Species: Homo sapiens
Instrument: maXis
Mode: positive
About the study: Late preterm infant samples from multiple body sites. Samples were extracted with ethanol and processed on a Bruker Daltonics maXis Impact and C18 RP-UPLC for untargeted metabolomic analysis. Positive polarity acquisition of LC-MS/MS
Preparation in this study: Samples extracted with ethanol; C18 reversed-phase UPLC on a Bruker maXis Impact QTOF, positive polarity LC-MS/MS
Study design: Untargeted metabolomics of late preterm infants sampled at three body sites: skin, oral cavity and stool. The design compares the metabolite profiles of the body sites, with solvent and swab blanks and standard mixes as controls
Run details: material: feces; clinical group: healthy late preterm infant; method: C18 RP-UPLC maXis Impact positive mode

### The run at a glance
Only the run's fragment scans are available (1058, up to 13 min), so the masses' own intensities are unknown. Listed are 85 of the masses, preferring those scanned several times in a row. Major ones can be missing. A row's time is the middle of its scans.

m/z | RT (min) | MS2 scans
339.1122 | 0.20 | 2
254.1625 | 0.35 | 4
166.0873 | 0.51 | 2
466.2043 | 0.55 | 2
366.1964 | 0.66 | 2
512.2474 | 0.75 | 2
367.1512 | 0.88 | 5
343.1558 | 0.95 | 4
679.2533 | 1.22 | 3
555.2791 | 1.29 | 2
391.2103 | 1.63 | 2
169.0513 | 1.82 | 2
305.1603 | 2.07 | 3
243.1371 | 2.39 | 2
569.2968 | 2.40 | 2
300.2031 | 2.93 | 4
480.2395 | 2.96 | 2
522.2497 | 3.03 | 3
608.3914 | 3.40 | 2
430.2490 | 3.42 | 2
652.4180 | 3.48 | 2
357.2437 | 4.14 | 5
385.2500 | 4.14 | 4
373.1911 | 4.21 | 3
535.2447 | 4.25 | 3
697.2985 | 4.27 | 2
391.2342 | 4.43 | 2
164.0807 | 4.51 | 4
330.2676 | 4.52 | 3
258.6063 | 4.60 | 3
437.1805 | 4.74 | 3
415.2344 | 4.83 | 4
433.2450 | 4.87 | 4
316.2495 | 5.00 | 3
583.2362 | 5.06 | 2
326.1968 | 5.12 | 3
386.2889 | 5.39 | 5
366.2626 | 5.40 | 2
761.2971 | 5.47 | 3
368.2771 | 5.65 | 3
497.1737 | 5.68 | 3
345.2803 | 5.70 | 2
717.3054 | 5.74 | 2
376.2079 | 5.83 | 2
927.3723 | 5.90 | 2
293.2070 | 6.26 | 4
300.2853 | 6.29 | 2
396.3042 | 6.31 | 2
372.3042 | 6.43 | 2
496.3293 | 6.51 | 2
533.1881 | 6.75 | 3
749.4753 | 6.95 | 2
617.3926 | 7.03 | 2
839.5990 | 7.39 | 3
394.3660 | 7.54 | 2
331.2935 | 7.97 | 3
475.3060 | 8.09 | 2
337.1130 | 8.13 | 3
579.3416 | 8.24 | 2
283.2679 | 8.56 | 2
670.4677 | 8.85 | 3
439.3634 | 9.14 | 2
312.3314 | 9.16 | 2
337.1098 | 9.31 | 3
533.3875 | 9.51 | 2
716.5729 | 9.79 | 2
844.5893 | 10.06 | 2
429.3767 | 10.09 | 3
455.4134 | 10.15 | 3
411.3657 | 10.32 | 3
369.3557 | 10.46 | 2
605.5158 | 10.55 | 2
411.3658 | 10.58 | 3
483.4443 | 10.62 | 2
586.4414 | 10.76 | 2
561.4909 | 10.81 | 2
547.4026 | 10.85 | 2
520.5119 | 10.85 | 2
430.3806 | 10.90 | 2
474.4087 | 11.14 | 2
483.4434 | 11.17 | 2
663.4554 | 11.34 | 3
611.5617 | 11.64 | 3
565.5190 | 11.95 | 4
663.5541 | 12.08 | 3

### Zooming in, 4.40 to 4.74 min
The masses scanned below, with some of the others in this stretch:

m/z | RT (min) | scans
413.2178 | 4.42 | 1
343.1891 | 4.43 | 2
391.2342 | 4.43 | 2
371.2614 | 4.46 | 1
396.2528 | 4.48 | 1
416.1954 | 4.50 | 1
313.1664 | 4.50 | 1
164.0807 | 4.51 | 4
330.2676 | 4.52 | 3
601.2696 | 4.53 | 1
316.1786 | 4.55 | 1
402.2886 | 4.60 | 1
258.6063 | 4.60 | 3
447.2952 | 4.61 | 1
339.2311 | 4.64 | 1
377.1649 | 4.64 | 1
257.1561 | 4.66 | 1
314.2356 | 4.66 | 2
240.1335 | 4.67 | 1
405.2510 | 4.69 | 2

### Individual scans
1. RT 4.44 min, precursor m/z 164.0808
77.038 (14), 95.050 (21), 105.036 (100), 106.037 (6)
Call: Tentative composition C10H11O2+. What was isolated is the M+1 isotope of that ion. Estimated probability 0.84.

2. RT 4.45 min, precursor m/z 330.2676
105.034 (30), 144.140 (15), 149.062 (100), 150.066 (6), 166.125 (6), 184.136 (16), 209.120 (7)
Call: Tentative composition C18H36NO4+. Estimated probability 0.50.
Assigned peaks: 184.136 = C10H18NO2+ | 166.125 = C10H16NO+ | 149.062 = C9H9O2+ | 144.140 = C8H18NO+ | 105.034 = C7H5O+

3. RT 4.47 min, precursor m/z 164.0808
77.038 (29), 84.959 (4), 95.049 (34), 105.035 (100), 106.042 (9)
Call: Tentative composition C10H11O2+. What was isolated is the M+1 isotope of that ion. Estimated probability 0.88.

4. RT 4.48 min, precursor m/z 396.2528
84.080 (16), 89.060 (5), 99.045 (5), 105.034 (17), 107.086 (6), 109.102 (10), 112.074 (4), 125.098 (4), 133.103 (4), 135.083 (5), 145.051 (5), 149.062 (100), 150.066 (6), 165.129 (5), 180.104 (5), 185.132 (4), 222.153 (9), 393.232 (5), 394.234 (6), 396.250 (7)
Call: C20H34N3O5+; most likely C20H33N3O5 as [M+H]+. No structure assigned. Estimated probability 0.76. Class: Carboxylic acids and derivatives. This scan alone may not settle the call.
Assigned peaks: 396.250 = C20H34N3O5+ (precursor) | 185.132 = C14H17+ | 180.104 = C10H14NO2+ | 165.129 = C11H17O+ | 149.062 = C9H9O2+ | 145.051 = C6H9O4+ | 133.103 = C10H13+ | 125.098 = C8H13O+ | 112.074 = C6H10NO+ | 109.102 = C8H13+ | 107.086 = C8H11+ | 105.034 = C7H5O+ | 99.045 = C5H7O2+ | 84.080 = C5H10N+

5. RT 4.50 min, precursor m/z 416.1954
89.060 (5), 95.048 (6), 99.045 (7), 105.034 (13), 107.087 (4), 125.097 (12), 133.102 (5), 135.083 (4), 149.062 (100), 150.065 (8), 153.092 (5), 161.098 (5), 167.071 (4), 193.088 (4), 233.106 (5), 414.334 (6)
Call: Tentative composition C19H30NO9+. Estimated probability 0.67.
Structure candidates for C19H26O9 [M+NH4]+, most likely first: O=C(O)CCC(=O)OCCOCCOCCOCCOC(=O)c1ccccc1 (in silico), p=17% | other, p=83%
Assigned peaks: 193.088 = C11H13O3+ | 167.071 = C9H11O3+ | 161.098 = C11H13O+ | 153.092 = C9H13O2+ | 149.062 = C9H9O2+ | 135.083 = C9H11O+ | 133.102 = C10H13+ | 125.097 = C8H13O+ | 107.087 = C8H11+ | 105.034 = C7H5O+ | 99.045 = C5H7O2+ | 95.048 = C6H7O+ | 89.060 = C4H9O2+

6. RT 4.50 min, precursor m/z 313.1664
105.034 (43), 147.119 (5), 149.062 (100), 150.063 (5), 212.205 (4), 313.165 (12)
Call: Tentative composition C16H25O6+. This ion alone may not settle the call. Estimated probability 0.51.
Assigned peaks: 313.165 = C16H25O6+ (precursor) | 149.062 = C9H9O2+ | 147.119 = C11H15+ | 105.034 = C7H5O+

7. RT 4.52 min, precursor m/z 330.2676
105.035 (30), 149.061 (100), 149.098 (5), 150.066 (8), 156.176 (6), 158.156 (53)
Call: Tentative composition C18H36NO4+. This scan alone may not settle the call. Estimated probability 0.90.
Assigned peaks: 158.156 = C9H20NO+ | 156.176 = C10H22N+ | 149.098 = C10H13O+ | 149.061 = C9H9O2+ | 105.035 = C7H5O+

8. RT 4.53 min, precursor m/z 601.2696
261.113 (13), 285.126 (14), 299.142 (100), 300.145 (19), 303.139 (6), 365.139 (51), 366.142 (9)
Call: C33H37N4O7+; most likely C33H36N4O7 as [M+H]+. No structure assigned. Estimated probability 0.72. Class: Tetrapyrroles and derivatives.
Structure candidates for C33H36N4O7 [M+H]+, most likely first: C=CC1=C(C)C(=Cc2[nH]c(Cc3[nH]c(C=C4NC(=O)C(C)=C4C=C)c(C)c3CCC(=O)O)c(CCC(=O)O)c2C)[NH+]([O-])C1=O, p=10% | C=CC1=C(C)C(=Cc2[nH]c(Cc3[nH]c(C=C4NC(=O)C(C)=C4C4CO4)c(C)c3CCC(=O)O)c(CCC(=O)O)c2C)NC1=O (in silico), p=7% | C=CC1=C(C)C(=O)NC1=Cc1[nH]c(Cc2[nH]c(C=C3NC(=O)C(C4CO4)=C3C)c(C)c2CCC(=O)O)c(CCC(=O)O)c1C (in silico), p=3% | other, p=80%
Assigned peaks: 303.139 = C21H19O2+

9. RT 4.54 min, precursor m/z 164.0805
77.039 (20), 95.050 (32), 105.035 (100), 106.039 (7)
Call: Composition C10H11O2+; not identified further. What was isolated is the M+1 isotope of that ion. Estimated probability 0.95.

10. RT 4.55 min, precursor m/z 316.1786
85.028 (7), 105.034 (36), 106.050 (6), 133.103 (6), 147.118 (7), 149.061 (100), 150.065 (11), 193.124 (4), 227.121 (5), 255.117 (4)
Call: Likely 2-[2-[2-(2-hydroxyethoxy)ethoxy]ethoxy]ethyl benzoate, O=C(OCCOCCOCCOCCO)c1ccccc1 (C15H22O6, [M+NH4]+). Estimated probability 0.75. Class: Benzene and substituted derivatives.
Structure candidates for C15H22O6 [M+NH4]+, most likely first: 2-[2-[2-(2-hydroxyethoxy)ethoxy]ethoxy]ethyl benzoate, O=C(OCCOCCOCCOCCO)c1ccccc1, p=75% | other, p=25%
Assigned peaks: 193.124 = C12H17O2+ | 149.061 = C9H9O2+ (piece *CCOC(=O)c1ccccc1) | 147.118 = C11H15+ | 133.103 = C10H13+ | 105.034 = C7H5O+ benzoyl | 85.028 = C4H5O2+

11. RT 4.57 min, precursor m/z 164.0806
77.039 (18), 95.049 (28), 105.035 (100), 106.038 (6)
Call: C10H11O2+; most likely C10H10O2 as [M+H]+. No structure assigned. What was isolated is the M+1 isotope of that ion. Estimated probability 0.81.

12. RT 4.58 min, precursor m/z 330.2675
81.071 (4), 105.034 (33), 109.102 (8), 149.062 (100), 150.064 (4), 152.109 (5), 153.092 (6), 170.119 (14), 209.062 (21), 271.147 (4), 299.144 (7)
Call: Tentative composition C18H36NO4+. Estimated probability 0.51.
Assigned peaks: 170.119 = C9H16NO2+ | 153.092 = C9H13O2+ | 152.109 = C9H14NO+ | 149.062 = C9H9O2+ | 109.102 = C8H13+ | 105.034 = C7H5O+ | 81.071 = C6H9+

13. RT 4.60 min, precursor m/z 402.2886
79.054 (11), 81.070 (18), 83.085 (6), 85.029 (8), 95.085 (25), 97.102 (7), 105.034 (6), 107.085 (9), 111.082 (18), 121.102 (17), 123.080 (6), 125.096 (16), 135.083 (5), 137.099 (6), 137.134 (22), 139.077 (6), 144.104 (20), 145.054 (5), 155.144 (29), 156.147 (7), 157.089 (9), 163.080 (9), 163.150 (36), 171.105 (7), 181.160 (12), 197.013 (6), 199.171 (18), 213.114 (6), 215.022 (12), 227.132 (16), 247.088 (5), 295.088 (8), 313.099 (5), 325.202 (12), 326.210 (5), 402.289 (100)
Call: C21H40NO6+; most likely C21H39NO6 as [M+H]+. No structure assigned. This scan alone may not settle the call. Estimated probability 0.83.
Assigned peaks: 402.289 = C21H40NO6+ (precursor) | 325.202 = C18H29O5+ | 227.132 = C12H19O4+ | 213.114 = C11H17O4+ | 199.171 = C12H23O2+ | 181.160 = C12H21O+ | 163.150 = C12H19+ | 155.144 = C10H19O+ | 144.104 = C7H14NO2+ | 139.077 = C8H11O2+ | 137.134 = C10H17+ | 135.083 = C9H11O+ | 125.096 = C8H13O+ | 123.080 = C8H11O+ | 121.102 = C9H13+ | 111.082 = C7H11O+ | 107.085 = C8H11+ | 105.034 = C7H5O+ | 97.102 = C7H13+ | 95.085 = C7H11+ | 85.029 = C4H5O2+ | 83.085 = C6H11+ | 81.070 = C6H9+ | 79.054 = C6H7+

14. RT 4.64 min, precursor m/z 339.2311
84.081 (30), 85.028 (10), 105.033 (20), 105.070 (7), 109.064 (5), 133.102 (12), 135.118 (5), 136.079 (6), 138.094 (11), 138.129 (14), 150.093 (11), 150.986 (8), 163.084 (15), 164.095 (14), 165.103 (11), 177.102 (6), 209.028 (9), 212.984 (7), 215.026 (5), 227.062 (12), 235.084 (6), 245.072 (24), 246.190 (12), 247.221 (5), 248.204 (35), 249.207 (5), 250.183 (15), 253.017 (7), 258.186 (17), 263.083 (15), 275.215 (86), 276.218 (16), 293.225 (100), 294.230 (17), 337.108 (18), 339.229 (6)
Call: Tentative composition C18H31N2O4+. This scan alone may not settle the call. Estimated probability 0.89.
Assigned peaks: 339.229 = C18H31N2O4+ (precursor) | 293.225 = C17H29N2O2+ (loss of CH2O2) | 275.215 = C17H27N2O+ (loss of CH2O2 + H2O) | 258.186 = C17H24NO+ | 250.183 = C15H24NO2+ (loss of C3H7NO2) | 248.204 = C16H26NO+ (loss of C2H5NO3) | 247.221 = C16H27N2+ (loss of C2H4O4) | 177.102 = C10H13N2O+ | 165.103 = C9H13N2O+ | 150.093 = C9H12NO+ | 138.129 = C9H16N+ | 138.094 = C8H12NO+ | 135.118 = C10H15+ | 133.102 = C10H13+ | 109.064 = C7H9O+ | 105.070 = C8H9+ | 105.033 = C7H5O+ | 85.028 = C4H5O2+ | 84.081 = C5H10N+

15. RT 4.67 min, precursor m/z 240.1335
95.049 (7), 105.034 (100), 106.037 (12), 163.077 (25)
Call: C13H19O4+; most likely C13H18O4 as [M+H]+. No structure assigned. Estimated probability 0.92. Class: Benzene and substituted derivatives. What was isolated is the M+1 isotope of that ion.

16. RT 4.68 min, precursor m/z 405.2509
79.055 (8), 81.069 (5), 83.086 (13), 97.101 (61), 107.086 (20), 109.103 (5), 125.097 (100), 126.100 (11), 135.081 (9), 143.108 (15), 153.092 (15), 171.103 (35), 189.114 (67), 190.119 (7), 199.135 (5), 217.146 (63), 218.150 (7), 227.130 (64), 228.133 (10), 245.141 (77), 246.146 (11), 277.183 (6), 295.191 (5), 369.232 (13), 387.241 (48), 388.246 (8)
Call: Tentative composition C20H37O8+.
Assigned peaks: 387.241 = C20H35O7+ (loss of H2O) | 369.232 = C20H33O6+ (loss of 2 H2O) | 295.191 = C17H27O4+ | 277.183 = C17H25O3+ | 245.141 = C12H21O5+ | 227.130 = C12H19O4+ | 217.146 = C11H21O4+ | 199.135 = C11H19O3+ | 189.114 = C9H17O4+ | 171.103 = C9H15O3+ | 153.092 = C9H13O2+ | 143.108 = C8H15O2+ | 135.081 = C9H11O+ | 125.097 = C8H13O+ | 109.103 = C8H13+ | 107.086 = C8H11+ | 97.101 = C7H13+ | 83.086 = C6H11+ | 81.069 = C6H9+ | 79.055 = C6H7+

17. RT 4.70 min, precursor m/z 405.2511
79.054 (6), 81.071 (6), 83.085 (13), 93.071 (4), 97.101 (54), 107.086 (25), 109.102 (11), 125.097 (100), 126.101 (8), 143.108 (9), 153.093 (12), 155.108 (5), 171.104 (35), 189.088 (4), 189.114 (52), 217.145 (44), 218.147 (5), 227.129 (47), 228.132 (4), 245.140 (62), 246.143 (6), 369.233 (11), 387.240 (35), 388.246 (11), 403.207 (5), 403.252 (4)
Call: Tentative composition C20H37O8+.
Assigned peaks: 387.240 = C20H35O7+ (loss of H2O) | 369.233 = C20H33O6+ (loss of 2 H2O) | 245.140 = C12H21O5+ | 227.129 = C12H19O4+ | 217.145 = C11H21O4+ | 189.114 = C9H17O4+ | 171.104 = C9H15O3+ | 155.108 = C9H15O2+ | 153.093 = C9H13O2+ | 143.108 = C8H15O2+ | 125.097 = C8H13O+ | 109.102 = C8H13+ | 107.086 = C8H11+ | 97.101 = C7H13+ | 93.071 = C7H9+ | 83.085 = C6H11+ | 81.071 = C6H9+ | 79.054 = C6H7+

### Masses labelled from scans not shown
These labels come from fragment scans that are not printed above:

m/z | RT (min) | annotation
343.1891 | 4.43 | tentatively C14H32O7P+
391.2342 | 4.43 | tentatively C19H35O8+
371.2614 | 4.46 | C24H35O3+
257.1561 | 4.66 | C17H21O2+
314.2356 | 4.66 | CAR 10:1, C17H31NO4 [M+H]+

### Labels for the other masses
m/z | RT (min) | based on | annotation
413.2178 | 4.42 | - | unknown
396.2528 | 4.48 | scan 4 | probably C20H33N3O5 [M+H]+
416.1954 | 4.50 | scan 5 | tentatively C19H30NO9+
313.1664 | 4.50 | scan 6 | tentatively C16H25O6+
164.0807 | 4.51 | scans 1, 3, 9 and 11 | perhaps an isotope peak of C10H11O2+
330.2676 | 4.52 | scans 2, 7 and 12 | tentatively C18H36NO4+
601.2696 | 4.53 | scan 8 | probably C33H36N4O7 [M+H]+
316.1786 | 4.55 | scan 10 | likely 2-[2-[2-(2-hydroxyethoxy)ethoxy]ethoxy]ethyl benzoate, C15H22O6 [M+NH4]+, usually a lab contaminant
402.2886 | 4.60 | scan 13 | probably C21H39NO6 [M+H]+
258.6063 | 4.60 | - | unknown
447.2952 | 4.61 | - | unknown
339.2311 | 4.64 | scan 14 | tentatively C18H31N2O4+
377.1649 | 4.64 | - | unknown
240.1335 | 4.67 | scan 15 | perhaps an isotope peak of C13H19O4+
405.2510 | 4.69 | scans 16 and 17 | tentatively C20H37O8+